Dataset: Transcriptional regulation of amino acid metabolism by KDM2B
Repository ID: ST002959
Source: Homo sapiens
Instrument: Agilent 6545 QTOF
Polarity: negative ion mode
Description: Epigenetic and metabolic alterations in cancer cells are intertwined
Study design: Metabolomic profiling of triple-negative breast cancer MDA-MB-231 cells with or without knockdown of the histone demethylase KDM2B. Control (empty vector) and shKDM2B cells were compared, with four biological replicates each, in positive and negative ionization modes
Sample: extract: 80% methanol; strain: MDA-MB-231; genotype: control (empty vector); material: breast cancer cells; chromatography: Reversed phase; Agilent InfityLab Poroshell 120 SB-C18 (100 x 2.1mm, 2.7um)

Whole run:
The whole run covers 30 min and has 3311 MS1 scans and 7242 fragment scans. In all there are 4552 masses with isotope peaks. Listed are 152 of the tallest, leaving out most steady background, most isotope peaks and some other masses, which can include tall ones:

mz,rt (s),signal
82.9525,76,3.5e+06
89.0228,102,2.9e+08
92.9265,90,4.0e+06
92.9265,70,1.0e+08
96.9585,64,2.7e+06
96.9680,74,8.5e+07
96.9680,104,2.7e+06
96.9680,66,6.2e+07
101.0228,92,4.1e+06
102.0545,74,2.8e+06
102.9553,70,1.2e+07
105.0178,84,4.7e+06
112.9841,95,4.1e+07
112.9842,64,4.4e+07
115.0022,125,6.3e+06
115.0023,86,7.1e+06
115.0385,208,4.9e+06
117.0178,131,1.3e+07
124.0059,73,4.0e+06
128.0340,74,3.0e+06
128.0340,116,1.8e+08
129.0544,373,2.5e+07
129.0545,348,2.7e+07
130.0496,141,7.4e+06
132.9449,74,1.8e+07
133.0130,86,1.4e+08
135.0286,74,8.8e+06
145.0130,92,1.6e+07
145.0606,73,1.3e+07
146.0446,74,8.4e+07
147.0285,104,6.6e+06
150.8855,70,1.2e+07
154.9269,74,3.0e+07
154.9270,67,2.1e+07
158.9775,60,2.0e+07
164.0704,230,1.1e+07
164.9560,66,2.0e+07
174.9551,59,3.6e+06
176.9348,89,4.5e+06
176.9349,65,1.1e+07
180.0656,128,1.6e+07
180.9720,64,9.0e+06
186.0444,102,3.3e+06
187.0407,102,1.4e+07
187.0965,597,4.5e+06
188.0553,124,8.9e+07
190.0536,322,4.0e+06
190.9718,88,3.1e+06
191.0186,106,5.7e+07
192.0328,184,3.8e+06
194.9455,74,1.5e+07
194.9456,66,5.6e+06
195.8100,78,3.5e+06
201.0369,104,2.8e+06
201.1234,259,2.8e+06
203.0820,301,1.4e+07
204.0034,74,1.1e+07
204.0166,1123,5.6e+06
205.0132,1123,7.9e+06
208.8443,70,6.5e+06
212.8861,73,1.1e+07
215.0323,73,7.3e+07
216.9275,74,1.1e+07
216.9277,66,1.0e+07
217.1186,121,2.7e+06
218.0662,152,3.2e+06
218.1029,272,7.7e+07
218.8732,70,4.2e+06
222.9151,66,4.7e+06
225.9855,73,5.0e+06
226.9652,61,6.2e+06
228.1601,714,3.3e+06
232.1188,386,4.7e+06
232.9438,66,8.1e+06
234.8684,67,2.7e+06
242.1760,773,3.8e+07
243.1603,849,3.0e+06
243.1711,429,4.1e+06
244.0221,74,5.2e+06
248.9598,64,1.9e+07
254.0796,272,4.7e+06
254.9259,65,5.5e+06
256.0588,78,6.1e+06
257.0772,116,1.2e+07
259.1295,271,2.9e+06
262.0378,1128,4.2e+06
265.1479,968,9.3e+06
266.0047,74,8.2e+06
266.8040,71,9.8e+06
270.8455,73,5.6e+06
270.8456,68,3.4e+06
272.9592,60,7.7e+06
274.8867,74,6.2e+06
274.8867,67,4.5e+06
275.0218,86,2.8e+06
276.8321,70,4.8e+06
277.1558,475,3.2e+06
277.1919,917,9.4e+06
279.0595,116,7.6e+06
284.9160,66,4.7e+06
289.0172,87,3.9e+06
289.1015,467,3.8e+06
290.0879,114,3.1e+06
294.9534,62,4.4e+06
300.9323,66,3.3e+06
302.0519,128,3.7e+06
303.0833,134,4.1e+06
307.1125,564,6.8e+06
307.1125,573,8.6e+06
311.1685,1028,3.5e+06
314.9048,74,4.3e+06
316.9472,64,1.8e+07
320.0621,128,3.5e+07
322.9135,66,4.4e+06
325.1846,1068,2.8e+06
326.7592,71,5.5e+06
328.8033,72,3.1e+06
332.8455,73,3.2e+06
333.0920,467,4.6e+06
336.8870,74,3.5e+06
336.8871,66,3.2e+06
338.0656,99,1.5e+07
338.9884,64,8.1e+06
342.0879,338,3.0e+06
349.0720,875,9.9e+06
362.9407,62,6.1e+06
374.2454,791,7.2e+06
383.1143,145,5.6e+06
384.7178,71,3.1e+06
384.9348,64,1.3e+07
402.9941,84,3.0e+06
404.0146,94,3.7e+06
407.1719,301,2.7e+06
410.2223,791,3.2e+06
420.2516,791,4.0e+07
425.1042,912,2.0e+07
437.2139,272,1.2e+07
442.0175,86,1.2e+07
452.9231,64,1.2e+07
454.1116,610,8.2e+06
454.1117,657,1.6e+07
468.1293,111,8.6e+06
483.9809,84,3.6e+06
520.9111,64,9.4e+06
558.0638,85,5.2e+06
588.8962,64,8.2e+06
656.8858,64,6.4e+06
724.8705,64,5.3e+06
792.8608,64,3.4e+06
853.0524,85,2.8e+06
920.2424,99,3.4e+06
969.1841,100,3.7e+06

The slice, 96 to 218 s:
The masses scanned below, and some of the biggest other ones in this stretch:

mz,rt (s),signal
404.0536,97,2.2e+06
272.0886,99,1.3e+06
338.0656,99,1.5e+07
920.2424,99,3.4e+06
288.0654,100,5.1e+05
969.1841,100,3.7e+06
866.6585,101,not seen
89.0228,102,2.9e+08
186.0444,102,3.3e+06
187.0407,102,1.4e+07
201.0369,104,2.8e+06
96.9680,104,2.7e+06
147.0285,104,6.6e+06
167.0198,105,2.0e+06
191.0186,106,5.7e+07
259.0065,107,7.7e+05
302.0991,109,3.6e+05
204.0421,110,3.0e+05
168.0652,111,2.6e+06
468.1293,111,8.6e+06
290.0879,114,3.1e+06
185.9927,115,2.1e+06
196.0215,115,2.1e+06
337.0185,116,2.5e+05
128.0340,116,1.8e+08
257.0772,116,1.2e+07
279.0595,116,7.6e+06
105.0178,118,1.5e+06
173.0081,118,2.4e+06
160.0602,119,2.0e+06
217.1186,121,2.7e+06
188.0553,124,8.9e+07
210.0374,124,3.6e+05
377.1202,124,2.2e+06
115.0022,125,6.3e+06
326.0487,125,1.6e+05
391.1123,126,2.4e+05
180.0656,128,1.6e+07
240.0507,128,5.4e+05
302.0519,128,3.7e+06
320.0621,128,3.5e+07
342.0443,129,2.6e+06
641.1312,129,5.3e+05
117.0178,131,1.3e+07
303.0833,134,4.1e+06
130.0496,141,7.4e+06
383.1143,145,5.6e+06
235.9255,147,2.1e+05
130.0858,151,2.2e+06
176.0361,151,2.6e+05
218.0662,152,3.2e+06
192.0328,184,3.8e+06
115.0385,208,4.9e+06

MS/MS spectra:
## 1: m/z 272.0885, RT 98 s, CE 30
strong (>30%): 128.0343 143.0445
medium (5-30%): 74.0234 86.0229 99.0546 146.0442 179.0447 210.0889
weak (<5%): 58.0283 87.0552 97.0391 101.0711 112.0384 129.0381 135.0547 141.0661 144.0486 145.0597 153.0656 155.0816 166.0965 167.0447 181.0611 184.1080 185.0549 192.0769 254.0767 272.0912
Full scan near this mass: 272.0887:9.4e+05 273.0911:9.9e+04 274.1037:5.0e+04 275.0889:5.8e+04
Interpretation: Composition C10H14N3O6-; not identified further. Class: Carboxylic acids and derivatives.
Assigned peaks: 179.0447 = C8H7N2O3- loss of C2H7NO3 | 166.0965 = C8H12N3O- | 146.0442 = C5H8NO4- | 143.0445 = C5H7N2O3- | 128.0343 = C5H6NO3- | 99.0546 = C4H7N2O- | 74.0234 = C2H4NO2-

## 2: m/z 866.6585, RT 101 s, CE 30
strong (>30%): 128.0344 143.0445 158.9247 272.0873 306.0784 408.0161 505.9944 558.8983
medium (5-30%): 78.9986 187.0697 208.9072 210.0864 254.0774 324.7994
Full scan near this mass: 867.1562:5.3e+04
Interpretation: No confident formula. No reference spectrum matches.

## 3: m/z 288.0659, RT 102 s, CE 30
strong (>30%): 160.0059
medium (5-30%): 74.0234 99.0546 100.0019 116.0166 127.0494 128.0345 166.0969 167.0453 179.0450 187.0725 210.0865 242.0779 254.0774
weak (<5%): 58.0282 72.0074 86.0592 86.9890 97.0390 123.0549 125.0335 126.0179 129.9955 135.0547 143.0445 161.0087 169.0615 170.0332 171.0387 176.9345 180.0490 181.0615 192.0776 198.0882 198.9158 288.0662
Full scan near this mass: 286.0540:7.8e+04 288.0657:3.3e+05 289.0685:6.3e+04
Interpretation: C10H14N3O5S-; most likely C10H15N3O5S as [M-H]-. No structure assigned.
Assigned peaks: 288.0662 = precursor | 210.0865 = C9H12N3O3- loss of CH2O2S | 179.0450 = C8H7N2O3- | 167.0453 = C7H7N2O3- | 166.0969 = C8H12N3O- | 160.0059 = C5H6NO3S- | 129.9955 = C4H4NO2S- | 128.0345 = C5H6NO3- | 127.0494 = C5H7N2O2- | 116.0166 = C4H6NOS- | 99.0546 = C4H7N2O- | 74.0234 = C2H4NO2-
Structure candidates for C10H15N3O5S [M-H]-, most likely first: O=C(O)CNC(=O)C(CS)NC(=O)C1CCC(=O)N1 (in silico) (12%) | O=C(O)CNC(=O)C(CS)NC1=NC(C(=O)O)CC1 (5%) | NC(CCC1=NC(C(=O)NCC(=O)O)CS1)C(=O)O (5%) | NC1CCC(=O)NC(C(=O)NCC(=O)O)CSC1=O (4%) | O=C(O)CNC(=O)C1CSC2(CCC(C(=O)O)N2)N1 (3%) | other (71%)

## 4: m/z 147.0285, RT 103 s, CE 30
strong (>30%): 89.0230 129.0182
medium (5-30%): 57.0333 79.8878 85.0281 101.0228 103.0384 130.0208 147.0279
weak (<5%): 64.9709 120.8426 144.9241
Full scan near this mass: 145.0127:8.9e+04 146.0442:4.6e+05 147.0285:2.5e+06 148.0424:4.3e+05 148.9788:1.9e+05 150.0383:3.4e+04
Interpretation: Composition C5H7O5-; not identified further. Class: Hydroxy acids and derivatives.
Assigned peaks: 147.0279 = precursor | 129.0182 = C5H5O4- loss of H2O | 103.0384 = C4H7O3- loss of CO2 | 101.0228 = C4H5O3- loss of CH2O2 | 89.0230 = C3H5O3- loss of C2H2O2 | 85.0281 = C4H5O2- loss of CH2O3 | 57.0333 = C3H5O- loss of C2H2O4

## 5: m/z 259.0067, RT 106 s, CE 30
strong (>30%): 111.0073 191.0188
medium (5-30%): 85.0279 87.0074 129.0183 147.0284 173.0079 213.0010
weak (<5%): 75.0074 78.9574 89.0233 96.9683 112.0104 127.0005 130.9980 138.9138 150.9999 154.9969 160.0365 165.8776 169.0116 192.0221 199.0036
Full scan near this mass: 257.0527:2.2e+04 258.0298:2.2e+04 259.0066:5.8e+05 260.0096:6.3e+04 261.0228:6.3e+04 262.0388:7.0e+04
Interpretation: Composition C7H8NaO9-; not identified further. Another ion of the same compound would help confirm this.
Assigned peaks: 191.0188 = C6H7O7- loss of CHNaO2 | 173.0079 = C6H5O6- loss of CH3NaO3 | 147.0284 = C5H7O5- | 129.0183 = C5H5O4- | 111.0073 = C5H3O3- | 87.0074 = C3H3O3- | 85.0279 = C4H5O2-

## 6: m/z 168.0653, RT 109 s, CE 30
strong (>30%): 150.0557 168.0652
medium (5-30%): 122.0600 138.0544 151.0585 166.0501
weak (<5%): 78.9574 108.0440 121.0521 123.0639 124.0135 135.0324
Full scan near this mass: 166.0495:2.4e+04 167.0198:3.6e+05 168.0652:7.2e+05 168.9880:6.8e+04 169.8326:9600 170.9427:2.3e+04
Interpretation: Precursor loses CH2O to 138.0544, CH2O2 to 122.0600. No confident formula. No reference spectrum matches.

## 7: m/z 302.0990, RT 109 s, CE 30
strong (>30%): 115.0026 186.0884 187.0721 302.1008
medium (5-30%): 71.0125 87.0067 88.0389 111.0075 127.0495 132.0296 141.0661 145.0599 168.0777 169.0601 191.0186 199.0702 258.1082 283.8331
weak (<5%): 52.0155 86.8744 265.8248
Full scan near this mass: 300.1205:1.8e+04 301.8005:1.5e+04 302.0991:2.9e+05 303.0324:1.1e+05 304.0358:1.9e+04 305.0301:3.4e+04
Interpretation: Composition C11H16N3O7-; not identified further. Class: Carboxylic acids and derivatives.
Assigned peaks: 258.1082 = C10H16N3O5- loss of CO2 | 199.0702 = C8H11N2O4- | 191.0186 = C6H7O7- | 169.0601 = C7H9N2O3- | 145.0599 = C5H9N2O3- | 141.0661 = C6H9N2O2- | 132.0296 = C4H6NO4- | 127.0495 = C5H7N2O2- | 115.0026 = C4H3O4- | 111.0075 = C5H3O3- | 88.0389 = C3H6NO2- | 71.0125 = C3H3O2-

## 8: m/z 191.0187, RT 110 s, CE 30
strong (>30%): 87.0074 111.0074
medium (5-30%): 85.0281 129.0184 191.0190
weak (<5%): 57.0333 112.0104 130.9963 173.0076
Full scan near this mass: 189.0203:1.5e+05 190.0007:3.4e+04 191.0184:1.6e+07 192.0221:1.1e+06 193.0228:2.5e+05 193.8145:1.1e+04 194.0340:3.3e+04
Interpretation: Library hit: Citric acid; C6H8O7; [M-H]-; O=C(O)CC(O)(CC(=O)O)C(=O)O. Stereochemistry is not determined. Belongs to Carboxylic acids and derivatives.
Assigned peaks: 191.0190 = precursor | 173.0076 = C6H5O6- loss of H2O | 129.0184 = C5H5O4- loss of CH2O3 | 111.0074 = C5H3O3- loss of CH4O4 | 87.0074 = C3H3O3- | 85.0281 = C4H5O2- | 57.0333 = C3H5O-

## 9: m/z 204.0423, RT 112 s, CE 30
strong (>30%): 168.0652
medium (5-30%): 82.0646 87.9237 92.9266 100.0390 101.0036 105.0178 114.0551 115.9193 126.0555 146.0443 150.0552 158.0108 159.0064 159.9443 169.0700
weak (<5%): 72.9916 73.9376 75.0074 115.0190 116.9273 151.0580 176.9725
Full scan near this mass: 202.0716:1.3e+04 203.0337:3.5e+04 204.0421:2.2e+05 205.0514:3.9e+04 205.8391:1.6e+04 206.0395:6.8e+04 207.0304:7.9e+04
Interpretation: Composition C8H11ClNO3-; not identified further.
Assigned peaks: 168.0652 = C8H10NO3- loss of HCl | 150.0552 = C8H8NO2- | 126.0555 = C6H8NO2- loss of C2H3ClO | 114.0551 = C5H8NO2- loss of C3H3ClO | 100.0390 = C4H6NO2- | 82.0646 = C5H8N- | 72.9916 = C2HO3-

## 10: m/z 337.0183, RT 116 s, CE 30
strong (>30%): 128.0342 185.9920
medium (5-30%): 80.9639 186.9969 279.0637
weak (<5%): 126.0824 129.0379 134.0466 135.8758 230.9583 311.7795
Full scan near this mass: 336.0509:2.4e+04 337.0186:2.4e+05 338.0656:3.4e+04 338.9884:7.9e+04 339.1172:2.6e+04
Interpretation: No confident formula. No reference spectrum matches.

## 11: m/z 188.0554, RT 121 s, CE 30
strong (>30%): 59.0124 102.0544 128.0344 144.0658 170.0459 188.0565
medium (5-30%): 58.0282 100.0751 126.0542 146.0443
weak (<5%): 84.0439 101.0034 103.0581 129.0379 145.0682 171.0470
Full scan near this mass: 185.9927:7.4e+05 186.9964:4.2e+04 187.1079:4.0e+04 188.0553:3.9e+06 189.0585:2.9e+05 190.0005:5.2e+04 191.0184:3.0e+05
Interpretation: N-acetyl-dl-glutamic acid, C7H11NO5, [M-H]-, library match (level 2). SMILES CC(=O)NC(CCC(=O)O)C(=O)O Isomers are not excluded. Compound class: Organic acids and derivatives > Carboxylic acids and derivatives.
Assigned peaks: 188.0565 = precursor | 146.0443 = C5H8NO4- loss of C2H2O | 144.0658 = C6H10NO3- loss of CO2 | 128.0344 = C5H6NO3- loss of C2H4O2 | 126.0542 = C6H8NO2- loss of CH2O3 | 102.0544 = C4H8NO2- loss of C3H2O3 | 100.0751 = C5H10NO- loss of C2O4 | 84.0439 = C4H6NO- | 59.0124 = C2H3O2- acetate or sugar cross-ring ion

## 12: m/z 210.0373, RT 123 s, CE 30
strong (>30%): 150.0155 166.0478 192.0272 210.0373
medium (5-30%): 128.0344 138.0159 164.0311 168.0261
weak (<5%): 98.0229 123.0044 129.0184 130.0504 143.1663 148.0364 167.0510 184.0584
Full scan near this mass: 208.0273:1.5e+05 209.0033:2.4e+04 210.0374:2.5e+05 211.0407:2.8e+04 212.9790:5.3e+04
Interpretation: Comes out with scan 11, and the two masses fit one molecule, C7H11NO5, as [M-H]- there and [M+Na-2H]- here. The ion is then C7H9NNaO5-.
Assigned peaks: 210.0373 = precursor | 192.0272 = C7H7NNaO4- loss of H2O | 168.0261 = C5H7NNaO4- loss of C2H2O | 166.0478 = C6H9NNaO3- loss of CO2 | 164.0311 = C6H7NNaO3- loss of CH2O2 | 150.0155 = C5H5NNaO3- loss of C2H4O2 | 148.0364 = C6H7NNaO2- loss of CH2O3 | 138.0159 = C4H5NNaO3- loss of C3H4O2 | 130.0504 = C5H8NO3- loss of C2HNaO2 | 129.0184 = C5H5O4- loss of C2H4NNaO | 128.0344 = C5H6NO3- loss of C2H3NaO2 | 123.0044 = C4H4NaO3- loss of C3H5NO2

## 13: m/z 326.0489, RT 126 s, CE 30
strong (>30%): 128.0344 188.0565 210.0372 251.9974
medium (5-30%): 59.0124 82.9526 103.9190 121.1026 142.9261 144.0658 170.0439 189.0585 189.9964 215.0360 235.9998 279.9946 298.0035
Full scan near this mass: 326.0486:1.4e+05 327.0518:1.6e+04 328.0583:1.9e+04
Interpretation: Ion formula probably C11H11F3NO7-. Another ion of the same compound would help confirm this.

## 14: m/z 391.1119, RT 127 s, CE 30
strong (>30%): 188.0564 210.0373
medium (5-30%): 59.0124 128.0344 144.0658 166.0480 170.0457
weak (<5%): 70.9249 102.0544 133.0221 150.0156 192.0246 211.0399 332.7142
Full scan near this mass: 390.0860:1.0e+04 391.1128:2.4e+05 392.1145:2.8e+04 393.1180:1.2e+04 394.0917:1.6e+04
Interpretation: No confident formula. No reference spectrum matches.

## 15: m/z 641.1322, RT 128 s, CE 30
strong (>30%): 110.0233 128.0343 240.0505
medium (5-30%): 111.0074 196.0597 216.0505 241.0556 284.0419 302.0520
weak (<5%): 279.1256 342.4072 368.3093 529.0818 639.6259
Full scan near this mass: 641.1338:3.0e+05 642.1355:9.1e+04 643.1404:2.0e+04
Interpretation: C22H29N2O20-; most likely C11H15NO10 as [2M-H]-. No structure assigned. Class: Carboxylic acids and derivatives. Another ion of the same compound would help confirm this.
Assigned peaks: 302.0520 = C14H10N2O6-• | 216.0505 = C8H10NO6- | 196.0597 = C9H10NO4- | 128.0343 = C5H6NO3- | 111.0074 = C5H3O3- | 110.0233 = C5H4NO2-

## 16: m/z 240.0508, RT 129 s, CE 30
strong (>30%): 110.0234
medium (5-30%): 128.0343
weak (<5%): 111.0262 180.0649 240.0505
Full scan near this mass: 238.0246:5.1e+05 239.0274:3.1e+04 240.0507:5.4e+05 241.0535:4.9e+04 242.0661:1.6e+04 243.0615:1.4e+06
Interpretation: C10H10NO6-; most likely C10H11NO6 as [M-H]-. No structure assigned.
Assigned peaks: 240.0505 = precursor | 128.0343 = C5H6NO3- | 110.0234 = C5H4NO2-

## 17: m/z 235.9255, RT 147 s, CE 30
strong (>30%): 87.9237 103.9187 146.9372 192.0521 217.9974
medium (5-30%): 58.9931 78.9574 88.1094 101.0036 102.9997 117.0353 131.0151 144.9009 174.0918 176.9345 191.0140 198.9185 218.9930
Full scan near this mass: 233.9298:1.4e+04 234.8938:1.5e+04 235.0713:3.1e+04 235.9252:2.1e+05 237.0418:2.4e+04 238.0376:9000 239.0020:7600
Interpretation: Reads as inorganic or metal-containing ion. A better scan would help confirm this.

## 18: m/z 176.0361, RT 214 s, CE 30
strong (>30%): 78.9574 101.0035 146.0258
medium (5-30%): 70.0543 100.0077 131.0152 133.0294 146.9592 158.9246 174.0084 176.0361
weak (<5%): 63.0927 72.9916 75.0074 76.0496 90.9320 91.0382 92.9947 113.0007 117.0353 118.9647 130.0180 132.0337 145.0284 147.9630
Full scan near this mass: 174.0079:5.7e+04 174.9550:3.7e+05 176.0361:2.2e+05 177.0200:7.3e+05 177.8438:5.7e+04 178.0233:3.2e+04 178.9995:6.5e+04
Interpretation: Ion formula probably C9H6NO3-. Another ion of the same compound would help confirm this.

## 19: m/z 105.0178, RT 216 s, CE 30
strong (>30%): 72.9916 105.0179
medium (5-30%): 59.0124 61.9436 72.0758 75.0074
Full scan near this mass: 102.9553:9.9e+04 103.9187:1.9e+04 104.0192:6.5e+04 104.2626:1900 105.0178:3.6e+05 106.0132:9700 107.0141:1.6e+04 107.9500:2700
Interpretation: Precursor loses CH2O to 75.0074, CH4O to 72.9916, CH2O2 to 59.0124. No confident formula. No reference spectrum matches.

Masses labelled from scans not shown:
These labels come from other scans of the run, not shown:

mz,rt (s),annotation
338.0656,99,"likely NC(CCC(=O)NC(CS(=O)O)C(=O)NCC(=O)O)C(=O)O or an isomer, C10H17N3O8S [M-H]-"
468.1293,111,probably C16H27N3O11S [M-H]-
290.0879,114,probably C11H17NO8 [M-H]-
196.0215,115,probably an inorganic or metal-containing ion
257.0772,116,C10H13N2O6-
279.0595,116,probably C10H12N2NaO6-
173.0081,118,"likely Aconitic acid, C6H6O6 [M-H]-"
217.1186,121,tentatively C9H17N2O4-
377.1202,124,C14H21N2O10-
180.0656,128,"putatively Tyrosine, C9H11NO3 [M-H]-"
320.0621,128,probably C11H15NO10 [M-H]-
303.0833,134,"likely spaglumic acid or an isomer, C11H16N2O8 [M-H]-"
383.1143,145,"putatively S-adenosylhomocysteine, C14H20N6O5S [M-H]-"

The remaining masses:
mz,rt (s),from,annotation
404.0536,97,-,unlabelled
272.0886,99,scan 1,C10H14N3O6-
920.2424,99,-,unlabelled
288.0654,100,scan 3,probably C10H15N3O5S [M-H]-
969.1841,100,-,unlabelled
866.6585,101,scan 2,unlabelled
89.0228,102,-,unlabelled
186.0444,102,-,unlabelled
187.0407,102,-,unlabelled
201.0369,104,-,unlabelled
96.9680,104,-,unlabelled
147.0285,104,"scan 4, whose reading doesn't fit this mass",unlabelled
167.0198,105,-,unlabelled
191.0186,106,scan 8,"putatively Citric acid, C6H8O7 [M-H]-"
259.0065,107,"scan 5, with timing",probably [M-H+HCOONa]- of the molecule that gives 191.0186 (putatively Citric acid)
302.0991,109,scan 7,C11H16N3O7-
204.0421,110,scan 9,C8H11ClNO3-
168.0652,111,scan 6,unlabelled
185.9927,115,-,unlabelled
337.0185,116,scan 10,unlabelled
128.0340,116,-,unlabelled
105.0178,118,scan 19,unlabelled
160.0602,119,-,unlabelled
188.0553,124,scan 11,"putatively N-acetyl-dl-glutamic acid, C7H11NO5 [M-H]-"
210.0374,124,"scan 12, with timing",probably [M+Na-2H]- of the molecule that gives 188.0553 (putatively N-acetyl-dl-glutamic acid)
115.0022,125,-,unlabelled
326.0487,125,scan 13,tentatively C11H11F3NO7-
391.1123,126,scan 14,unlabelled
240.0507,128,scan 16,probably C10H11NO6 [M-H]-
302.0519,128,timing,probably [M-H-H2O]- of the molecule that gives 320.0621 (C11H15NO10)
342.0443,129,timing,probably [M+Na-2H]- of the molecule that gives 320.0621 (C11H15NO10)
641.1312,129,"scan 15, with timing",probably [2M-H]- of the molecule that gives 320.0621 (C11H15NO10)
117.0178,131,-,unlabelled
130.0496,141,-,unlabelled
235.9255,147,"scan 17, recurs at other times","probably an inorganic or metal-containing ion (perhaps background, or a peak's tail)"
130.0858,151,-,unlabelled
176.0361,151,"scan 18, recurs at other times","tentatively C9H6NO3- (perhaps background, or a peak's tail)"
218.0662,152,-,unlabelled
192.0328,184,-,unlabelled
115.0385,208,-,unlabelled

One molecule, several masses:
- At 106 s, 2 masses probably come from one molecule, putatively Citric acid (C6H8O7): 191.0186 [M-H]- and 259.0065 [M-H+HCOONa]-.
- At 124 s, 2 masses probably come from one molecule, putatively N-acetyl-dl-glutamic acid (C7H11NO5): 188.0553 [M-H]- and 210.0374 [M+Na-2H]-.
- At 128 s, 4 masses probably come from one molecule, C11H15NO10: 320.0621 [M-H]-, 342.0443 [M+Na-2H]-, 302.0519 [M-H-H2O]- and 641.1312 [2M-H]-.